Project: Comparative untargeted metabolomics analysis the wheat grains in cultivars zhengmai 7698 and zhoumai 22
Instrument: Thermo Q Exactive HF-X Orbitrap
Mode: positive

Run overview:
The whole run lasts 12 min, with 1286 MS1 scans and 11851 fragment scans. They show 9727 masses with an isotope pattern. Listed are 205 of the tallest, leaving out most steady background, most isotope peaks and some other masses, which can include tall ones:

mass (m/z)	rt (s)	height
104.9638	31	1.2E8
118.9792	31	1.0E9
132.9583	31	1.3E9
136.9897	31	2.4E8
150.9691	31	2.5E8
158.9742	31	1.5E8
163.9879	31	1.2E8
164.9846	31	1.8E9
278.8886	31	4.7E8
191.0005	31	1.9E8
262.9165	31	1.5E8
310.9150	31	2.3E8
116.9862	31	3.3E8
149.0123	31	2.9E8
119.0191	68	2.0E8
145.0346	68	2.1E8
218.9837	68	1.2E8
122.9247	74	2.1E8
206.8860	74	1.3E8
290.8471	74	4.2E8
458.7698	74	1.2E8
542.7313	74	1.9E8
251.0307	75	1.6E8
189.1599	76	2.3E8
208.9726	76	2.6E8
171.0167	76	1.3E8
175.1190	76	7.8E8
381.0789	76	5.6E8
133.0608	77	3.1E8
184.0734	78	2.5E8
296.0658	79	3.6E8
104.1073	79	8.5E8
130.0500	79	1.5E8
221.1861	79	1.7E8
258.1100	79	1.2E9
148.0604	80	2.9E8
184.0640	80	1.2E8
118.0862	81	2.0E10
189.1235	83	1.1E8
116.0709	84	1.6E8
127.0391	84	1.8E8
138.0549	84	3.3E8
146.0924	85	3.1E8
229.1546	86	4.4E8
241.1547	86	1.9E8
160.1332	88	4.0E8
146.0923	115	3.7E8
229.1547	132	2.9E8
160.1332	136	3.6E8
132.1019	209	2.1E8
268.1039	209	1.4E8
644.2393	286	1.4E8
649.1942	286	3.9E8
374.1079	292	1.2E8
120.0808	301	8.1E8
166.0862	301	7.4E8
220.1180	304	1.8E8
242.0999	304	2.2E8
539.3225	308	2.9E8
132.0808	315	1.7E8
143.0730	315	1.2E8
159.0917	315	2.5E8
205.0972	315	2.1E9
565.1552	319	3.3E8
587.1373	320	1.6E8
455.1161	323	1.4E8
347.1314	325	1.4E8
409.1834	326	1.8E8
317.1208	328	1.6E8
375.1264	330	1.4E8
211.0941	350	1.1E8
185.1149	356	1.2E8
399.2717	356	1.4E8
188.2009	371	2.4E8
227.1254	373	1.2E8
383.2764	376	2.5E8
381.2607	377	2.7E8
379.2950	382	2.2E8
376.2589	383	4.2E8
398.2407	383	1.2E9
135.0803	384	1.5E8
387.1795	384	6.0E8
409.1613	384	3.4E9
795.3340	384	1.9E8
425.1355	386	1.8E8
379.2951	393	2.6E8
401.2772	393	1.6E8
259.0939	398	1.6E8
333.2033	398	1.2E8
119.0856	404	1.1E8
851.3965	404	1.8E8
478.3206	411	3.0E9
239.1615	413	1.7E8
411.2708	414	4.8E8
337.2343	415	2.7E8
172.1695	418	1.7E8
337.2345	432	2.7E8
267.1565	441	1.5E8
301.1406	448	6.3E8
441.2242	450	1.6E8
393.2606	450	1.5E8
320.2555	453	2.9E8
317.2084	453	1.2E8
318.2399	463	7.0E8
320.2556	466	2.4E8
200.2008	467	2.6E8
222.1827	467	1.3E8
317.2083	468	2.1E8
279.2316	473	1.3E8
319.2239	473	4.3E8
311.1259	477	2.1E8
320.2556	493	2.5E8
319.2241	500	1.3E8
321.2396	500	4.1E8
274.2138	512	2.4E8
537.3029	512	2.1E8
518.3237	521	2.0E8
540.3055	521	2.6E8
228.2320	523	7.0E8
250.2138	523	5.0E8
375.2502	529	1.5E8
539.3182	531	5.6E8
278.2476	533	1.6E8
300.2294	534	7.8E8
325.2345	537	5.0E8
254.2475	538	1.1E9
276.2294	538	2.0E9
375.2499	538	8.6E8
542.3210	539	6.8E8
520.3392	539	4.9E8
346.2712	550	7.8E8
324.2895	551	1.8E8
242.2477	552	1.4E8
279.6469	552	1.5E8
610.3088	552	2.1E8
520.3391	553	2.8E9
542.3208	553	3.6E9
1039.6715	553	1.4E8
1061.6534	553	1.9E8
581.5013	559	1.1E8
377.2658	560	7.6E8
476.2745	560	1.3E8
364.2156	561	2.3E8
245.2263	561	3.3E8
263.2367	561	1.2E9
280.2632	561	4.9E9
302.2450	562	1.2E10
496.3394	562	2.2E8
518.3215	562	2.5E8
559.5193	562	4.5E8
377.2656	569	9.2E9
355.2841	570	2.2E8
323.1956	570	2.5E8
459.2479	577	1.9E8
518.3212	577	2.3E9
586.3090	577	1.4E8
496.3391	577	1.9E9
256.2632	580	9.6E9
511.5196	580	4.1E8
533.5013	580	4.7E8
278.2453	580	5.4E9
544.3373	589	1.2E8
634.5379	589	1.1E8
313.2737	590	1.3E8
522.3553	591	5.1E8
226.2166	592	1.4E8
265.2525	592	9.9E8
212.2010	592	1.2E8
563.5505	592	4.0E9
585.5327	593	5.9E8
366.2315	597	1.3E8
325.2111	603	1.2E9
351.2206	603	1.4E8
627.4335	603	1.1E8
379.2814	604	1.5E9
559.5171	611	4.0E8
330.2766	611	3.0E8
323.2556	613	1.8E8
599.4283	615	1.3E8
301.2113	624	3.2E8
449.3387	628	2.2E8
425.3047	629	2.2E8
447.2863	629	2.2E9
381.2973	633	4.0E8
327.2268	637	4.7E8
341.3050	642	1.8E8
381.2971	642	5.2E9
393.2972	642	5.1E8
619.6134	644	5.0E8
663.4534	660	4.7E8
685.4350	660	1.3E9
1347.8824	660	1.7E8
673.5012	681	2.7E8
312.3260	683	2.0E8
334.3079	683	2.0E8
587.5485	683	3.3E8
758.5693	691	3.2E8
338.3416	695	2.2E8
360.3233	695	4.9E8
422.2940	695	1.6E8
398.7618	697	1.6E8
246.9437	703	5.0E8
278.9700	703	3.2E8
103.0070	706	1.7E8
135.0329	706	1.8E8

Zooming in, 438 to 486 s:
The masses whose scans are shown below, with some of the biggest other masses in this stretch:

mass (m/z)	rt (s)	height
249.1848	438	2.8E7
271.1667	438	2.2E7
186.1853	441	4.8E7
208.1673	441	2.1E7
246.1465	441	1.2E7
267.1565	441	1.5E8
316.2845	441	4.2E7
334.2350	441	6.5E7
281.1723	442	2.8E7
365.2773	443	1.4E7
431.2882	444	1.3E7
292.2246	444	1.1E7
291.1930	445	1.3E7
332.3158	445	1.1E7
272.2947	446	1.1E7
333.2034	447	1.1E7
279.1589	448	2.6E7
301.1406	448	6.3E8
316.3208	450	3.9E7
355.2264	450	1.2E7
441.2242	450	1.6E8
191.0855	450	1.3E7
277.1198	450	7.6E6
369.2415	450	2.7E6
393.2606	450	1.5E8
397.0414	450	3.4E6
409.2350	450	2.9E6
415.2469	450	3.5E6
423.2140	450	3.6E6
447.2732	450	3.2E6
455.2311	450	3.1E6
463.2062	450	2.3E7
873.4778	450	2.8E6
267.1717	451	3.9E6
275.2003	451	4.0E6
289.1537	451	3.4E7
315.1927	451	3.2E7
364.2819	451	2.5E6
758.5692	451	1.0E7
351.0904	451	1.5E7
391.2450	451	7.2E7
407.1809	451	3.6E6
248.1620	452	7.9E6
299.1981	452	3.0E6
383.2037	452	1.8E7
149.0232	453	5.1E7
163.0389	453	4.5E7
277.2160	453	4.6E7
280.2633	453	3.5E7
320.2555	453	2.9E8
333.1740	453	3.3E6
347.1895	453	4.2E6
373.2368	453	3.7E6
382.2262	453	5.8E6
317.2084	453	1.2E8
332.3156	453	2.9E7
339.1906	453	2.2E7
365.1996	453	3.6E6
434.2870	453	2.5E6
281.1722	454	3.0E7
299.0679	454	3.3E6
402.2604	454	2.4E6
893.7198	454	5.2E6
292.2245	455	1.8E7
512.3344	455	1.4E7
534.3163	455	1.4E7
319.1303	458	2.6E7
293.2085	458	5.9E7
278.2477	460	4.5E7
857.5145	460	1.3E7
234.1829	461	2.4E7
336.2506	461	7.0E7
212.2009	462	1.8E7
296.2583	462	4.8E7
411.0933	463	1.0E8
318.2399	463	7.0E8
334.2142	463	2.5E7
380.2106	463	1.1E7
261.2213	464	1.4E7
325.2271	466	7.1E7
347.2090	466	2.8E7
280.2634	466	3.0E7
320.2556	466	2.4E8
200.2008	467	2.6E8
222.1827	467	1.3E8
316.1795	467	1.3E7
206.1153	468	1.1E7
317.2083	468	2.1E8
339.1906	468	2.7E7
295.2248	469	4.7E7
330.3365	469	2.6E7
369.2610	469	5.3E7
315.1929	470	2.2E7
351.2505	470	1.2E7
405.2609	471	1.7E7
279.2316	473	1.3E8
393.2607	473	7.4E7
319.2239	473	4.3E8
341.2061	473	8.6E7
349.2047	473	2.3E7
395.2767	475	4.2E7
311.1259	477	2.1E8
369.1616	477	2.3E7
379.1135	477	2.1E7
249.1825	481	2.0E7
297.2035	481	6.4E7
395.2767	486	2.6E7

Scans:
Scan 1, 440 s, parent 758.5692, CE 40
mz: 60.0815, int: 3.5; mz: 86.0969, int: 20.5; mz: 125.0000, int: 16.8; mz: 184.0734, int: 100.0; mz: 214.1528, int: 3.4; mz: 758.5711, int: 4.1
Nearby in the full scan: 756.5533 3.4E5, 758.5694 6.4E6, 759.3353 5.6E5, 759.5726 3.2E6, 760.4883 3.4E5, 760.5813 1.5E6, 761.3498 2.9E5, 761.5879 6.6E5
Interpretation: Lipid: PC 34:2 (C42H80NO8P, [M+H]+).
Assigned peaks:
  758.5711 precursor
  184.0734 C5H15NO4P+
  125.0000 C2H6O4P+
  86.0969 C5H12N+

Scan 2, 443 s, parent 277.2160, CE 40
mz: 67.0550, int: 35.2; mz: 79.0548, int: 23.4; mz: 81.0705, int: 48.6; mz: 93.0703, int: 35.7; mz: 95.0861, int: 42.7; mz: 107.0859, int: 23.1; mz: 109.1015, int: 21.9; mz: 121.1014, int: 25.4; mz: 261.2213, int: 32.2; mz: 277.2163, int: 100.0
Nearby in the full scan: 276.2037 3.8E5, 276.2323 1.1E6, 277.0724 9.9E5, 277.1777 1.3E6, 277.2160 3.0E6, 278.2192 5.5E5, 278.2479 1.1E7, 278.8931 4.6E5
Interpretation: Ion formula C18H29O2+; adduct and structure open. Likely class: Fatty Acyls.
Assigned peaks:
  277.2163 precursor
  121.1014 C9H13+
  109.1015 C8H13+
  107.0859 C8H11+
  95.0861 C7H11+
  93.0703 C7H9+
  81.0705 C6H9+
  79.0548 C6H7+
  67.0550 C5H7+

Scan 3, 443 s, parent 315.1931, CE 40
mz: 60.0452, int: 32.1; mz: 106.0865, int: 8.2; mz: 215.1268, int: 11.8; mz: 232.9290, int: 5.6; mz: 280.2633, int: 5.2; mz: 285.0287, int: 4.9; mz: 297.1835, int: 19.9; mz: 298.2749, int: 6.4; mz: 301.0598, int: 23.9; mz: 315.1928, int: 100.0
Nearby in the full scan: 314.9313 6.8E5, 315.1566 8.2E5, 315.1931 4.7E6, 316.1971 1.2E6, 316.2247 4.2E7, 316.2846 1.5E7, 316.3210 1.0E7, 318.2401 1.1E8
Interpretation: Ion formula C18H28NaO3+; adduct and structure open. Another ion of the same compound would help confirm this.

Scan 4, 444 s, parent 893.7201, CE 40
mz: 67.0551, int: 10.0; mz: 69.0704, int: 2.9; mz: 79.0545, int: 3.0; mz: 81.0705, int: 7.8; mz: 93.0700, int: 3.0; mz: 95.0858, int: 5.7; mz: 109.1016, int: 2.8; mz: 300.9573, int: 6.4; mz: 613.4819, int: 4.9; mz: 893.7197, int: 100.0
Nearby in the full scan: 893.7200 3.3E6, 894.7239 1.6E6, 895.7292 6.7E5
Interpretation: Tentative composition C55H98NaO7+.
Assigned peaks:
  893.7197 precursor
  109.1016 C8H13+
  95.0858 C7H11+
  93.0700 C7H9+
  81.0705 C6H9+
  79.0545 C6H7+
  69.0704 C5H9+
  67.0551 C5H7+

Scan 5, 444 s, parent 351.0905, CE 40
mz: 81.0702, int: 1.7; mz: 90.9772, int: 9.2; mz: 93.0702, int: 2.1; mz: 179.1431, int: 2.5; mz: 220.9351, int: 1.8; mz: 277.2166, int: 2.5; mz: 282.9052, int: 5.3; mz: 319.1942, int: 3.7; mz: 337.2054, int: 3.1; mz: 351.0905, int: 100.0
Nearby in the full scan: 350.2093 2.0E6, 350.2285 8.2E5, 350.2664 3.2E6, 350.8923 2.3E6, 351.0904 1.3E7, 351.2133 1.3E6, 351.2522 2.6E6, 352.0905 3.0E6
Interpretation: By mass alone: 93.0702 C7H9+, 81.0702 C6H9+. No confident formula. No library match.

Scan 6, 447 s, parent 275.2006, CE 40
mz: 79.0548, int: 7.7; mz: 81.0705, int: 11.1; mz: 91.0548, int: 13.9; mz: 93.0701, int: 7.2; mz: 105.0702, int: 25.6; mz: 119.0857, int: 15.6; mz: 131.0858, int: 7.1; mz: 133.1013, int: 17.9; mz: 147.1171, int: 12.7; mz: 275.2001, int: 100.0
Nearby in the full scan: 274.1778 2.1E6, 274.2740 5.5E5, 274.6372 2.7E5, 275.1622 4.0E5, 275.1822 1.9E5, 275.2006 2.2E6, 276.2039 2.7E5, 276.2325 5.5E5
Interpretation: Ion formula C18H27O2+; adduct and structure open. Likely class: Fatty Acyls.
Assigned peaks:
  275.2001 precursor
  147.1171 C11H15+
  133.1013 C10H13+
  131.0858 C10H11+
  119.0857 C9H11+
  105.0702 C8H9+
  93.0701 C7H9+
  91.0548 C7H7+
  81.0705 C6H9+
  79.0548 C6H7+

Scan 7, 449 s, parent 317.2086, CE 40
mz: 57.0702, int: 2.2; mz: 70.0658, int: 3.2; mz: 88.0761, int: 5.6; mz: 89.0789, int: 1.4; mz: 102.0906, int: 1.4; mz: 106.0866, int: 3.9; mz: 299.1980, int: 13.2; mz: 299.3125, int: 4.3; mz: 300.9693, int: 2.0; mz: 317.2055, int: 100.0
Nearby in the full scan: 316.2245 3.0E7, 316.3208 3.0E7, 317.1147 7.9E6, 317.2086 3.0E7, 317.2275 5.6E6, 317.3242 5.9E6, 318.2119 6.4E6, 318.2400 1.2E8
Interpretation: Mass differences fit H2O to 299.1980. By mass alone: 106.0866 C4H12NO2+, 88.0761 C4H10NO+, 70.0658 C4H8N+, 57.0702 C4H9+. No confident formula. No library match.

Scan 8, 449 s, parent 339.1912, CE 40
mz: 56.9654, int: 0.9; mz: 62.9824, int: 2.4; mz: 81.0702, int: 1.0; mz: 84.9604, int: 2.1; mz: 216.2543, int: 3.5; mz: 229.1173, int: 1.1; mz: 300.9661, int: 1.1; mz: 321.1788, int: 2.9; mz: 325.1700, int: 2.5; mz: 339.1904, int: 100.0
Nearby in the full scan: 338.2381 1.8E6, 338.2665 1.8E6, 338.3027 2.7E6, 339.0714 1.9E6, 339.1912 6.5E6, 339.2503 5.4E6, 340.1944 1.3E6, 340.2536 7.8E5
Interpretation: By mass alone: 81.0702 C6H9+. No confident formula. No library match. The spectrum may be mixed.

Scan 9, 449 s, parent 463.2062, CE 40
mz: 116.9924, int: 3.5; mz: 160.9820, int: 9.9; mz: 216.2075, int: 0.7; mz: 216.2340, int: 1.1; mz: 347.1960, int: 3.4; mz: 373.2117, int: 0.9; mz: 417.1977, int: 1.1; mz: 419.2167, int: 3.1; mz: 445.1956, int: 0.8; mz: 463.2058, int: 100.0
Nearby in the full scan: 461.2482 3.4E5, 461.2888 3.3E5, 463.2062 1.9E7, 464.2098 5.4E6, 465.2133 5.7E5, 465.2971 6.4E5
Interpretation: Mass differences fit CO2 to 419.2167. No confident formula. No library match.

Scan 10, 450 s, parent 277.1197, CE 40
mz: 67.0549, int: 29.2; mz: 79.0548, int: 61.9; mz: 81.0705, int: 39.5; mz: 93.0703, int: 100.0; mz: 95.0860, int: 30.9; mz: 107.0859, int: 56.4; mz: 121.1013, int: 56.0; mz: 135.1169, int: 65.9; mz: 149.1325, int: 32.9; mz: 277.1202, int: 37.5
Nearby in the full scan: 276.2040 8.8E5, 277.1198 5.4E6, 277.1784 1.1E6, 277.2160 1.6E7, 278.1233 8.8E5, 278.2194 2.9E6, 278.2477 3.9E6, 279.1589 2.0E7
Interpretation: Ranked ion formulas (unconfirmed): C12H22O5P+ 0.73; C17H18NaO2+ 0.12. Top candidate: [M+H]+ of C12H21O5P. If C12H22O5P+: fragment formulas: 149.1325 C11H17+, 135.1169 C10H15+, 121.1013 C9H13+, 107.0859 C8H11+, 95.0860 C7H11+, 93.0703 C7H9+, 81.0705 C6H9+, 79.0548 C6H7+, 67.0549 C5H7+. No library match. The spectrum may be mixed.

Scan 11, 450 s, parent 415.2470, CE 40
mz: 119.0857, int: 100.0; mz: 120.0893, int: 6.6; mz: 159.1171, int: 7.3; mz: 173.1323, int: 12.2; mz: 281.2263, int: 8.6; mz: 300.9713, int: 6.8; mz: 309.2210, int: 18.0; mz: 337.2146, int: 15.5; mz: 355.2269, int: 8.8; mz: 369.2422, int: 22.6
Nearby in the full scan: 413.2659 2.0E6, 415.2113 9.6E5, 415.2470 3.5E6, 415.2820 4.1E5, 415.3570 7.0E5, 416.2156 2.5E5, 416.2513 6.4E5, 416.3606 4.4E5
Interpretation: Mass differences fit CH2O2 to 369.2422. Ranked ion formulas (unconfirmed): C25H35O5+ 0.60. If C25H35O5+: fragment formulas: 369.2422 C24H33O3+, 355.2269 C23H31O3+, 309.2210 C22H29O+, 281.2263 C21H29+, 173.1323 C13H17+, 159.1171 C12H15+, 119.0857 C9H11+. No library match.

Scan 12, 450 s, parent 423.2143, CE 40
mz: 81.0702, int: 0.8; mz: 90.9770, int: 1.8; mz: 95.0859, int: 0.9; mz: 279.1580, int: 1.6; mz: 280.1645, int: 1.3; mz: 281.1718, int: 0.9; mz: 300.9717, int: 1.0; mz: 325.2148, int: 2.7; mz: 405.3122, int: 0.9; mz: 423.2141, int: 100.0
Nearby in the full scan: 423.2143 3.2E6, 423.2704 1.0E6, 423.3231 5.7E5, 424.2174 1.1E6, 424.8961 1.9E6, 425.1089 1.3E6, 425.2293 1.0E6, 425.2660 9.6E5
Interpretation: Tentative composition C24H32NaO5+.
Assigned peaks:
  423.2141 precursor
  325.2148 C20H30NaO2+ loss of C4H2O3
  279.1580 C14H24NaO4+
  95.0859 C7H11+
  81.0702 C6H9+

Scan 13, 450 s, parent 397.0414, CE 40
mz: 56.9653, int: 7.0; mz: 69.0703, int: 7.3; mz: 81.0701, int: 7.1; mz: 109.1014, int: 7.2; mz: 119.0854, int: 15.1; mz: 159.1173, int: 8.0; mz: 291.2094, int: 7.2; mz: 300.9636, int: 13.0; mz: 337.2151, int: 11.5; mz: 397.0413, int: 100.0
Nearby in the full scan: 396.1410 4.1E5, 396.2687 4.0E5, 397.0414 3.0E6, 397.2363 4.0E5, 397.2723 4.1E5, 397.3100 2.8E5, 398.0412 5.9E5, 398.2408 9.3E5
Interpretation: By mass alone: 159.1173 C12H15+, 119.0854 C9H11+, 109.1014 C8H13+, 81.0701 C6H9+, 69.0703 C5H9+. No confident formula. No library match.

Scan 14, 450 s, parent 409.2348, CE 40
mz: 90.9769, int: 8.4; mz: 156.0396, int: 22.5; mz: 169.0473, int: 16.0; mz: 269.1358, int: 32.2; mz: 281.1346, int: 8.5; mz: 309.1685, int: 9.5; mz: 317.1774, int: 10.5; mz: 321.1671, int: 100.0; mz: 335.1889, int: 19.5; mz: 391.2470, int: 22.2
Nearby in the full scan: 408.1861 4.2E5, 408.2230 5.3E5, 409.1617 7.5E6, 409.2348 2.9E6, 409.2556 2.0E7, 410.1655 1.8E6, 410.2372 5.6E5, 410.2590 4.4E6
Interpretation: Ion formula C24H34NaO4+; adduct and structure open. Another ion of the same compound would help confirm this. The spectrum may be mixed.

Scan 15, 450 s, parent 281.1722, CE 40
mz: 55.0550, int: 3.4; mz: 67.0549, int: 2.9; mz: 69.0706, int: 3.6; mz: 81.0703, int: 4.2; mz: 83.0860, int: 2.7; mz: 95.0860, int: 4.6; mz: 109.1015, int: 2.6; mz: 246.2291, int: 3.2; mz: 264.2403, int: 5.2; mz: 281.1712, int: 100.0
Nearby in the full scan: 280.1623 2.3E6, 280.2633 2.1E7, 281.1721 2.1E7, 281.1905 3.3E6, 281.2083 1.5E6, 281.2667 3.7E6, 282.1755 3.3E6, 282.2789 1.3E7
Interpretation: By mass alone: 109.1015 C8H13+, 95.0860 C7H11+, 83.0860 C6H11+, 81.0703 C6H9+, 69.0706 C5H9+, 67.0549 C5H7+, 55.0550 C4H7+. No confident formula. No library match.

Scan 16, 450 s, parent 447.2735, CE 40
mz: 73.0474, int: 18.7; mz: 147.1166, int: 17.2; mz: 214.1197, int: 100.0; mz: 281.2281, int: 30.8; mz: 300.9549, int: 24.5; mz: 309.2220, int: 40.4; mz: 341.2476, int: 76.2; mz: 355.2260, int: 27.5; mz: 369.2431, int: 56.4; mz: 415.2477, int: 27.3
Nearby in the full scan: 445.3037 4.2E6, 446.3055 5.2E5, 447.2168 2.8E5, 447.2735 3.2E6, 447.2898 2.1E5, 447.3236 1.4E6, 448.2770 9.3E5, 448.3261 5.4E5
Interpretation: Mass differences fit CH4O to 415.2477. No confident formula. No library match.

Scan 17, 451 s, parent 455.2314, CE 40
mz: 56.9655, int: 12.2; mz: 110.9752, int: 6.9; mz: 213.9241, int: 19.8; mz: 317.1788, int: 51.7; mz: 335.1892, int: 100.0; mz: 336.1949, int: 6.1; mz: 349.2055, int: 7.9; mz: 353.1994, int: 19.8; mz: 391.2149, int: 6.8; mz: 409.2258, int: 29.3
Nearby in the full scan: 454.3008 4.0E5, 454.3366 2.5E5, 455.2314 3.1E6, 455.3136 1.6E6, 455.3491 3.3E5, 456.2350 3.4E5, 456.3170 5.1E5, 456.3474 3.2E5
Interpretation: Ranked ion formulas (unconfirmed): C20H39O9S+ 0.13. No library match.

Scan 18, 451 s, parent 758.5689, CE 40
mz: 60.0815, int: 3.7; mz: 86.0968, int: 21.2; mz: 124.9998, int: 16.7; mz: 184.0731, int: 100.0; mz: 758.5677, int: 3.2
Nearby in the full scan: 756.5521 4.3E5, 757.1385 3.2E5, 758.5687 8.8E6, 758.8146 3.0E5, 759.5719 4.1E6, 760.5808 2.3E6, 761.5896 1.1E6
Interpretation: Level 3: PC 34:2 | C42H80NO8P | [M+H]+.
Assigned peaks:
  758.5677 precursor
  184.0731 C5H15NO4P+
  124.9998 C2H6O4P+
  86.0968 C5H12N+

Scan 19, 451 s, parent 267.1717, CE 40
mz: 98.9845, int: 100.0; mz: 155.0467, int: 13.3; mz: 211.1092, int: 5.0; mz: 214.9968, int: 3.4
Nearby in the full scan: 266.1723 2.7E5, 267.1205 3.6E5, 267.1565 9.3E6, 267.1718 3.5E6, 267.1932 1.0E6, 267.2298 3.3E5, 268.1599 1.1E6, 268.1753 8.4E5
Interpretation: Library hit: Tributyl phosphate; C12H27O4P; [M+H]+; O=P(OCCCC)(OCCCC)OCCCC. Belongs to Organic acids and derivatives > Organic phosphoric acids and derivatives.
Assigned peaks:
  211.1092 C8H20O4P+ loss of C4H8
  155.0467 C4H12O4P+
  98.9845 H4O4P+

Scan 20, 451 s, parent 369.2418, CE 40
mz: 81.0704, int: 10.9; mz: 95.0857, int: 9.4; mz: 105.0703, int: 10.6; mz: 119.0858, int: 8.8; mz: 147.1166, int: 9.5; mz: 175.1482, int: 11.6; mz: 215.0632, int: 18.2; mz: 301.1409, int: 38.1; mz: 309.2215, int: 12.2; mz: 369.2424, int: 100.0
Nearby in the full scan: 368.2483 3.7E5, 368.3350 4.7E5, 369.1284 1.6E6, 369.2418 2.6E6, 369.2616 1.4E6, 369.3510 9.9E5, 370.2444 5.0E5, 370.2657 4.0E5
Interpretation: Tentative composition C24H33O3+. The spectrum may be mixed.
Assigned peaks:
  369.2424 precursor
  309.2215 C22H29O+ loss of C2H4O2
  175.1482 C13H19+
  147.1166 C11H15+
  119.0858 C9H11+
  105.0703 C8H9+
  95.0857 C7H11+
  81.0704 C6H9+

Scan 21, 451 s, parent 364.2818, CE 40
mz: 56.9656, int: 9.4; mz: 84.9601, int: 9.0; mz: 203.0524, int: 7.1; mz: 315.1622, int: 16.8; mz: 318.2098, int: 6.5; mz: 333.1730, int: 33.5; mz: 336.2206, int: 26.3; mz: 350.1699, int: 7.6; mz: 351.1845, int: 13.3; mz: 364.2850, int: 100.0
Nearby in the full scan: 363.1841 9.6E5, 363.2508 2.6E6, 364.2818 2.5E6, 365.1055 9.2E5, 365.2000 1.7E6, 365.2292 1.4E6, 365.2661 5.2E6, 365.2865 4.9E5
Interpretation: No confident formula. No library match.

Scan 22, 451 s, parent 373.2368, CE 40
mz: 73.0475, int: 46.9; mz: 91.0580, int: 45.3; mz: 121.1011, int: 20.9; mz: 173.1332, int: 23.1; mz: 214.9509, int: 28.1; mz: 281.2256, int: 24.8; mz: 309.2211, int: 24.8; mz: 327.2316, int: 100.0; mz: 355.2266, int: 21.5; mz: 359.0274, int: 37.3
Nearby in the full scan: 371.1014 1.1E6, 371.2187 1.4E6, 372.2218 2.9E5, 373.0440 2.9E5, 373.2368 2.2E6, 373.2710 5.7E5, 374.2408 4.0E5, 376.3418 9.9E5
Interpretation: Mass differences fit H2O to 355.2266, CH2O2 to 327.2316, CH2O2 + H2O to 309.2211. By mass alone: 173.1332 C13H17+, 121.1011 C9H13+. No confident formula. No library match.

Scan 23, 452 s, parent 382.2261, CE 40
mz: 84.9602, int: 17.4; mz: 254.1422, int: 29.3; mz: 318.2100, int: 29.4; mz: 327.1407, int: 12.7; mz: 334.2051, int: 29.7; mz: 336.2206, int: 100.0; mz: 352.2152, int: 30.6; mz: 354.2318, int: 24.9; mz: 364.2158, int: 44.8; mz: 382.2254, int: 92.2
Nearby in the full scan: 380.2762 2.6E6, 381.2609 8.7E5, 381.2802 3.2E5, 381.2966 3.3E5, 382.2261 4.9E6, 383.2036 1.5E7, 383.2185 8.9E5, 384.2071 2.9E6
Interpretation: Probably not a sample metabolite as such: calcium adduct ion, CaC16H39N2O3Cl+.

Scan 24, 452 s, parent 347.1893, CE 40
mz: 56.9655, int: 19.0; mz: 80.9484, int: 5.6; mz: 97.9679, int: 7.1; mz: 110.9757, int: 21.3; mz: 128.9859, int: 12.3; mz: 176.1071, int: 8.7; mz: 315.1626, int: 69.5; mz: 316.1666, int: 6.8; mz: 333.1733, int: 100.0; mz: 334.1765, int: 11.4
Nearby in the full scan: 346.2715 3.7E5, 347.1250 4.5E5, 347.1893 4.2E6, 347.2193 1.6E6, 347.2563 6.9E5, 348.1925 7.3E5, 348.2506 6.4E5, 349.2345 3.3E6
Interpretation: Ranked ion formulas (unconfirmed): C17H31O5S+ 0.09. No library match.

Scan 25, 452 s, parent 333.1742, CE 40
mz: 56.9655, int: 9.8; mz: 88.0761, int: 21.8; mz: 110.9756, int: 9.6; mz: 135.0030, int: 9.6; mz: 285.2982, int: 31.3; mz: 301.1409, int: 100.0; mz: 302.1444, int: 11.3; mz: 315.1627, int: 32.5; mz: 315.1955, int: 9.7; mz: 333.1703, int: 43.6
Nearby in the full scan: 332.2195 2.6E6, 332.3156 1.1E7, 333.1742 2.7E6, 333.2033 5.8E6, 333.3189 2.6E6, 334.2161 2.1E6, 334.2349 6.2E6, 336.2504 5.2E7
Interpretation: By mass alone: 88.0761 C4H10NO+. No confident formula. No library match. The spectrum may be mixed.

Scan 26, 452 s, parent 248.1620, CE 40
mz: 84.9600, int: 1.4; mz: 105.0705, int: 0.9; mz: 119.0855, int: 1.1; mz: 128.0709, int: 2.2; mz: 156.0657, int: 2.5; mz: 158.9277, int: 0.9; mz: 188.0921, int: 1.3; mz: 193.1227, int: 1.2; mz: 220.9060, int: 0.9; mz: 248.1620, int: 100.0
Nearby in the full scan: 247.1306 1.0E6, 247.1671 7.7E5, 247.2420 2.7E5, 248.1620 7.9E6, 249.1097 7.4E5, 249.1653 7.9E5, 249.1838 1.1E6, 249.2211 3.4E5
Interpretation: By mass alone: 128.0709 C6H10NO2+. No confident formula. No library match.

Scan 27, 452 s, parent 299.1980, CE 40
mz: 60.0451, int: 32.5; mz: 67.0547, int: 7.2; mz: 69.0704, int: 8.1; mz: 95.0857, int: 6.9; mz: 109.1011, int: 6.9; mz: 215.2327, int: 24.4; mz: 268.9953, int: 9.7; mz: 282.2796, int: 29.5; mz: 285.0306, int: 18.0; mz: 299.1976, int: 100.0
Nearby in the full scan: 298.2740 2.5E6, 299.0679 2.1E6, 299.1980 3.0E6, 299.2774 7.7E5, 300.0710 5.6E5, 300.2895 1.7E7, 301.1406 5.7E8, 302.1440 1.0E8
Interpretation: By mass alone: 109.1011 C8H13+, 95.0857 C7H11+, 69.0704 C5H9+, 67.0547 C5H7+, 60.0451 C2H6NO+. No confident formula. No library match. The spectrum may be mixed.

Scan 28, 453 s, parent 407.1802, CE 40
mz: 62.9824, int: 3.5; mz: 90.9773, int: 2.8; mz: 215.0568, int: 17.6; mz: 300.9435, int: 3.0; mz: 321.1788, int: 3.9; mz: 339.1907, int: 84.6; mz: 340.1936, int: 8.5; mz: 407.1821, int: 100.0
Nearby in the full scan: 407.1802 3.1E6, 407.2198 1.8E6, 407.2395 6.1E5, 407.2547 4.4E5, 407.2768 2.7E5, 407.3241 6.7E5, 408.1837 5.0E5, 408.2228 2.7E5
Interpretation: No confident formula. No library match. The spectrum may be mixed.

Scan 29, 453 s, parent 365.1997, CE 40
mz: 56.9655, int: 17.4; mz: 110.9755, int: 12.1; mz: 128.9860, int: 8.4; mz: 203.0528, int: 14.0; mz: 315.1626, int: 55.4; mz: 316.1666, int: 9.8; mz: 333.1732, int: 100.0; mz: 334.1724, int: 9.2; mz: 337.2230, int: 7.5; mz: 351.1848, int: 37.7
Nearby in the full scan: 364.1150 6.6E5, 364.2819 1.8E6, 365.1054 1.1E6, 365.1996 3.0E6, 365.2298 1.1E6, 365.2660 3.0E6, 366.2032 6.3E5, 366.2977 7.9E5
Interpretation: Ranked ion formulas (unconfirmed): C17H33O6S+ 0.14. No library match. The spectrum may be mixed.

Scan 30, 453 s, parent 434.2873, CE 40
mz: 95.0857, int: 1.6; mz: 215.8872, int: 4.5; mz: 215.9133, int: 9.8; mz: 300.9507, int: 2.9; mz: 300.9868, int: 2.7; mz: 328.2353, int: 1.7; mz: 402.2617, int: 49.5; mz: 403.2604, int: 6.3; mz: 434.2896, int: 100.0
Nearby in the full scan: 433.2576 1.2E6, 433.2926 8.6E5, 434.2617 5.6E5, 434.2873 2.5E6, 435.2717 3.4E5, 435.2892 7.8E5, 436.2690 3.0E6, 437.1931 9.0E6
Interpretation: Tentative composition C23H41NNaO5+.
Assigned peaks:
  434.2896 precursor
  402.2617 C22H37NNaO4+ loss of CH4O

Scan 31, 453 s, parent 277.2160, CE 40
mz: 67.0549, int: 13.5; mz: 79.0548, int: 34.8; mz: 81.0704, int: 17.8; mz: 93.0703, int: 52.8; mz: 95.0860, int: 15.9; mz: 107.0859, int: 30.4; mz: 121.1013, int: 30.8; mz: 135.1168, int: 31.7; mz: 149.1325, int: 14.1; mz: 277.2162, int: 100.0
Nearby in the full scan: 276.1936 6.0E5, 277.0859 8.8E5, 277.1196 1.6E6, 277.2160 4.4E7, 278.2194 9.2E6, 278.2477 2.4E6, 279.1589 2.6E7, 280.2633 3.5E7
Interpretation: Ion formula C18H29O2+; adduct and structure open.
Assigned peaks:
  277.2162 precursor
  149.1325 C11H17+
  135.1168 C10H15+
  121.1013 C9H13+
  107.0859 C8H11+
  95.0860 C7H11+
  93.0703 C7H9+
  81.0704 C6H9+
  79.0548 C6H7+
  67.0549 C5H7+

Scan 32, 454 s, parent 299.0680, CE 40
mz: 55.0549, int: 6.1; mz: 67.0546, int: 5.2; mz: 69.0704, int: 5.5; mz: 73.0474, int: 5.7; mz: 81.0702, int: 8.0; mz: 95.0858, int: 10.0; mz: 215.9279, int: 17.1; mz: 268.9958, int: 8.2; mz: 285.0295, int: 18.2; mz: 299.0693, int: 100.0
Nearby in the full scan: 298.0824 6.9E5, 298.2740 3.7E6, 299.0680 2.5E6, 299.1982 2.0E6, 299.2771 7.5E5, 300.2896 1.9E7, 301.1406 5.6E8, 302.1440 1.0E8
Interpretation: By mass alone: 95.0858 C7H11+, 81.0702 C6H9+, 69.0704 C5H9+, 67.0546 C5H7+, 55.0549 C4H7+. No confident formula. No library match. The spectrum may be mixed.

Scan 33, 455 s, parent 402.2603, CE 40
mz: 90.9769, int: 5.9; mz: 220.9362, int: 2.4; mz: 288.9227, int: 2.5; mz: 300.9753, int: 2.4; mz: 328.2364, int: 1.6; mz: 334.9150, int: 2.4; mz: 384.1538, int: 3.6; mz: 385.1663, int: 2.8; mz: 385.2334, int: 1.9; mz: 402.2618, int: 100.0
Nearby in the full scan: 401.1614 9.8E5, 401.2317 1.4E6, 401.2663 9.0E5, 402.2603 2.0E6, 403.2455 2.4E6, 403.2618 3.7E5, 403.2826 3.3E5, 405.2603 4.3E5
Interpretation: Elutes with scan 30, which has this ion among its fragments, so it may be a piece formed before the scan. Going by this scan only: No confident formula. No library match.

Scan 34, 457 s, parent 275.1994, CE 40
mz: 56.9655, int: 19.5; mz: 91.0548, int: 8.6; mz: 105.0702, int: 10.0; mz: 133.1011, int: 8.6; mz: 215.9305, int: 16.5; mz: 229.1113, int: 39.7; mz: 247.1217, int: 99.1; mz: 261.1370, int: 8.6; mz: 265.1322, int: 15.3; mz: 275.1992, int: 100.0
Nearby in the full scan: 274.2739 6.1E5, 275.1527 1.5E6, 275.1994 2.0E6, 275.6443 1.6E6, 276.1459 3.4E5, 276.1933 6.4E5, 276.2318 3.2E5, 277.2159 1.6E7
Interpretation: By mass alone: 133.1011 C10H13+, 105.0702 C8H9+, 91.0548 C7H7+. No confident formula. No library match. The spectrum may be mixed.

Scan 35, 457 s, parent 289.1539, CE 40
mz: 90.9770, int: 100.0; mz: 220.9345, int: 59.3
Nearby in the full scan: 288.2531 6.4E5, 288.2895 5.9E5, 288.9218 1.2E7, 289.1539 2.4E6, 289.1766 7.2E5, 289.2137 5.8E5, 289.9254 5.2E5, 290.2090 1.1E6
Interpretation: Elutes with scan 19, and the two masses fit one molecule, C12H27O4P, as [M+H]+ there and [M+Na]+ here. That would make the ion C12H27NaO4P+.

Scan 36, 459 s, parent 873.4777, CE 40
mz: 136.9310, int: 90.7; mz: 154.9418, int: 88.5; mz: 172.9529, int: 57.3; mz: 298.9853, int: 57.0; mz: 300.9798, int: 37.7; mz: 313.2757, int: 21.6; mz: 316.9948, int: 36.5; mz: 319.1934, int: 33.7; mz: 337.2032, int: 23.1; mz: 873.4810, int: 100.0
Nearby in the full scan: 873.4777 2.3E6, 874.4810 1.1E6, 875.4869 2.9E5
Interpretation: No confident formula. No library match.

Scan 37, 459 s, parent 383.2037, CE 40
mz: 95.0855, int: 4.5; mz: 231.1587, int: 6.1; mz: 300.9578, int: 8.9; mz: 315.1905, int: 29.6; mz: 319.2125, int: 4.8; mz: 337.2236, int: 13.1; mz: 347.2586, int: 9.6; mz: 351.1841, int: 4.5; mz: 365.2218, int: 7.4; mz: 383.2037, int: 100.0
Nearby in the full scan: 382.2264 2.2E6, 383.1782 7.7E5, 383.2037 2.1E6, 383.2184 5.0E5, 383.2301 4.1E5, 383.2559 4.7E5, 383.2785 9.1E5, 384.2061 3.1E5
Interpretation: Tentative composition C18H32NaO7+. This scan alone may not settle the call. The spectrum may be mixed.

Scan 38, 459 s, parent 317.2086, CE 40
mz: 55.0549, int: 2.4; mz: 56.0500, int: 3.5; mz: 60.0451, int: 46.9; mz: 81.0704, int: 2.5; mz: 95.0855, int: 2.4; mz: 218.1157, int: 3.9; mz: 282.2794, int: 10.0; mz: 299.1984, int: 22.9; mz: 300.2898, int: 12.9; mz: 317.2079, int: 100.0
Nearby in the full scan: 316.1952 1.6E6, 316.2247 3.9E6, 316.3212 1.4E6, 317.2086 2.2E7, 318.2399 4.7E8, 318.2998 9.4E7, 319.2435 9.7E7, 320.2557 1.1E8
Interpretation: Ion formula C18H30NaO3+; adduct and structure open. Another ion of the same compound would help confirm this.

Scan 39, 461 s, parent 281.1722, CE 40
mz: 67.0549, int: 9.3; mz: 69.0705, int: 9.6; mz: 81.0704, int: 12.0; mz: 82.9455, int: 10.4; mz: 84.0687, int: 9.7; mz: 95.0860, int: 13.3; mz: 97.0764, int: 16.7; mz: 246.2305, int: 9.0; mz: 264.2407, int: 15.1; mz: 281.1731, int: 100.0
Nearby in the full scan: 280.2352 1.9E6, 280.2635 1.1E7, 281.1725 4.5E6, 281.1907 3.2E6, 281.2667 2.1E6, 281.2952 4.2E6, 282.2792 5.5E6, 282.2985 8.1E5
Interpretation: C14H26NaO4+; most likely C14H26O4 as [M+Na]+. No structure assigned. The spectrum may be mixed.
Ranked candidates for C14H26O4 [M+Na]+:
  Tetradecanedioic acid, O=C(O)CCCCCCCCCCCCC(=O)O, p=15%
  other, p=85%
Assigned peaks:
  281.1731 precursor
  95.0860 C7H11+
  81.0704 C6H9+
  69.0705 C5H9+
  67.0549 C5H7+

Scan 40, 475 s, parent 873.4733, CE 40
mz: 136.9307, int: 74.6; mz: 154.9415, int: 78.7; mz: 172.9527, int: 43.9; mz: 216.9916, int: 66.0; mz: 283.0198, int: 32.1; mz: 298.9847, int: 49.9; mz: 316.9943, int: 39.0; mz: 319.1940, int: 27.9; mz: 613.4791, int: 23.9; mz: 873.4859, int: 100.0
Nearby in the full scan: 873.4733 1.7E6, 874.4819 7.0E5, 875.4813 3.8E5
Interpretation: No confident formula. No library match.

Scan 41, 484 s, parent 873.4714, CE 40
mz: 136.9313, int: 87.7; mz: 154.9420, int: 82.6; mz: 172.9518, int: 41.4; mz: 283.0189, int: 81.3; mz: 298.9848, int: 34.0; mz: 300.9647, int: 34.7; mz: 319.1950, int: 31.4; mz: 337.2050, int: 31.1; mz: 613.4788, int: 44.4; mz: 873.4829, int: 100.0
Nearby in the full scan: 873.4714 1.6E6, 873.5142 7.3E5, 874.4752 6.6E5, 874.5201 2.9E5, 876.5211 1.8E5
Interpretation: No confident formula. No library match.

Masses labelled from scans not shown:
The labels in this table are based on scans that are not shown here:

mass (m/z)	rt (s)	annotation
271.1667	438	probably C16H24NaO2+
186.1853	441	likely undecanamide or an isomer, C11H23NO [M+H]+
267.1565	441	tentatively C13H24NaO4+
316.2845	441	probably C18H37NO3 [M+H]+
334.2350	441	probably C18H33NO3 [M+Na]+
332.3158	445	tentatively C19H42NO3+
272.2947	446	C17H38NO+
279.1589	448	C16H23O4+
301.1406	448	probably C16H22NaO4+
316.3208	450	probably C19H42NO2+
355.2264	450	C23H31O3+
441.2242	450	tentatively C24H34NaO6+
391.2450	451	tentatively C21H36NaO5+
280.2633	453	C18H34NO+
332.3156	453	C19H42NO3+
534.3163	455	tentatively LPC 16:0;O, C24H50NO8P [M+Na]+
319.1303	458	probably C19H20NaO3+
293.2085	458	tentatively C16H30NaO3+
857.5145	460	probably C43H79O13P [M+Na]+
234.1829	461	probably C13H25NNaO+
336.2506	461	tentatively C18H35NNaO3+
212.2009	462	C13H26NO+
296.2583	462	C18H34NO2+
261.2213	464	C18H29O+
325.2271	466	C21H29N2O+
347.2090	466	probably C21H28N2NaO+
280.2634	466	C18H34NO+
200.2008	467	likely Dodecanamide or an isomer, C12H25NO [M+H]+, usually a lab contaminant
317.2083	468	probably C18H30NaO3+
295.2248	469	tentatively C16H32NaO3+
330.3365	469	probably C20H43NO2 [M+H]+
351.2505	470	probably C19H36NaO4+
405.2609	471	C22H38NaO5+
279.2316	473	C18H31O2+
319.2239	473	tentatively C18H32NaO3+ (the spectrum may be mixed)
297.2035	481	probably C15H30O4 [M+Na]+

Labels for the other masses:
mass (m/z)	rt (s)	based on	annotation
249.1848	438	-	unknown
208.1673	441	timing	probably [M+Na]+ of the molecule that gives 186.1853 (likely undecanamide or an isomer)
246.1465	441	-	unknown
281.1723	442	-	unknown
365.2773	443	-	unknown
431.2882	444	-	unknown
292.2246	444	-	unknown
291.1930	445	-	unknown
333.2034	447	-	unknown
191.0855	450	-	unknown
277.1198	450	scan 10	unknown
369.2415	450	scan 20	tentatively C24H33O3+ (the spectrum may be mixed)
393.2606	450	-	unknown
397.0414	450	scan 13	unknown
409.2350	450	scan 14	probably C24H34NaO4+ (the spectrum may be mixed)
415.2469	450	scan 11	unknown
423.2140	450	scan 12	tentatively C24H32NaO5+
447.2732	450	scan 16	unknown
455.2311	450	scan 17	unknown
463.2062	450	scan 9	unknown
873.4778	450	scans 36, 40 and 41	unknown
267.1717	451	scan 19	putatively Tributyl phosphate, C12H27O4P [M+H]+, usually a lab contaminant
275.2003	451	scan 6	C18H27O2+
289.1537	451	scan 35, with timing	probably [M+Na]+ of the molecule that gives 267.1717 (putatively Tributyl phosphate), usually a lab contaminant
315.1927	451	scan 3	probably C18H28NaO3+
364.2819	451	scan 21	unknown
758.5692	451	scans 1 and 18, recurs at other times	PC 34:2, C42H80NO8P [M+H]+ (perhaps background, or a peak's tail)
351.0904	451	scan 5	unknown
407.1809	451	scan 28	unknown
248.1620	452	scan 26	unknown
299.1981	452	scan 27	unknown
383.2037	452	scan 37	tentatively C18H32NaO7+ (the spectrum may be mixed)
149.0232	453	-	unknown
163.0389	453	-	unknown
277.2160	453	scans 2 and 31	C18H29O2+
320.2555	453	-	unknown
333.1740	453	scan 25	unknown
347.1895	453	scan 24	unknown
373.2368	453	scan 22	unknown
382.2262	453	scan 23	probably a calcium adduct ion
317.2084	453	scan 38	probably C18H30NaO3+
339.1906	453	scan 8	unknown
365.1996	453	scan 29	unknown
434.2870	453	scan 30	tentatively C23H41NNaO5+
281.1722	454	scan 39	probably C14H26O4 [M+Na]+ (the spectrum may be mixed)
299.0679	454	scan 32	unknown
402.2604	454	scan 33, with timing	probably an in-source fragment of the molecule that gives 434.2870 (tentatively C23H41NNaO5+)
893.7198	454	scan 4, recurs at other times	tentatively C55H98NaO7+ (perhaps background, or a peak's tail)
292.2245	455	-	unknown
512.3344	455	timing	probably [M+H]+ of the molecule that gives 534.3163 (tentatively LPC 16:0;O)
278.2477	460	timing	probably [M+H-H2O]+ of the molecule that gives 296.2583 (C18H33NO2)
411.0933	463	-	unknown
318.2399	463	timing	probably [M+Na]+ of the molecule that gives 296.2583 (C18H33NO2)
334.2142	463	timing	probably [M+K]+ of the molecule that gives 296.2583 (C18H33NO2)
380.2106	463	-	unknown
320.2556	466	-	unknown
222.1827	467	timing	probably [M+Na]+ of the molecule that gives 200.2008 (likely Dodecanamide or an isomer), usually a lab contaminant
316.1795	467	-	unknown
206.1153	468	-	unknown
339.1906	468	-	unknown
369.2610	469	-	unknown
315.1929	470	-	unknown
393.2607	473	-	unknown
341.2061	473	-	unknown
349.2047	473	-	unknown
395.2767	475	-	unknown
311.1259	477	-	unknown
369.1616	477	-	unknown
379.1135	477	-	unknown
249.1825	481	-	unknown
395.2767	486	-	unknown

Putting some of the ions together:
- At 441 s, 2 masses probably come from one molecule, likely undecanamide or an isomer (C11H23NO): 186.1853 [M+H]+ and 208.1673 [M+Na]+.
- At 451 s, 2 masses probably come from one molecule, putatively Tributyl phosphate (C12H27O4P), usually a lab contaminant: 267.1717 [M+H]+ and 289.1537 [M+Na]+.
- At 455 s, 2 masses probably come from one molecule, tentatively LPC 16:0;O (C24H50NO8P): 534.3163 [M+Na]+ and 512.3344 [M+H]+.
- At 462 s, 4 masses probably come from one molecule, C18H33NO2: 296.2583 [M+H]+, 318.2399 [M+Na]+, 334.2142 [M+K]+ and 278.2477 [M+H-H2O]+.
- At 467 s, 2 masses probably come from one molecule, likely Dodecanamide or an isomer (C12H25NO), usually a lab contaminant: 200.2008 [M+H]+ and 222.1827 [M+Na]+.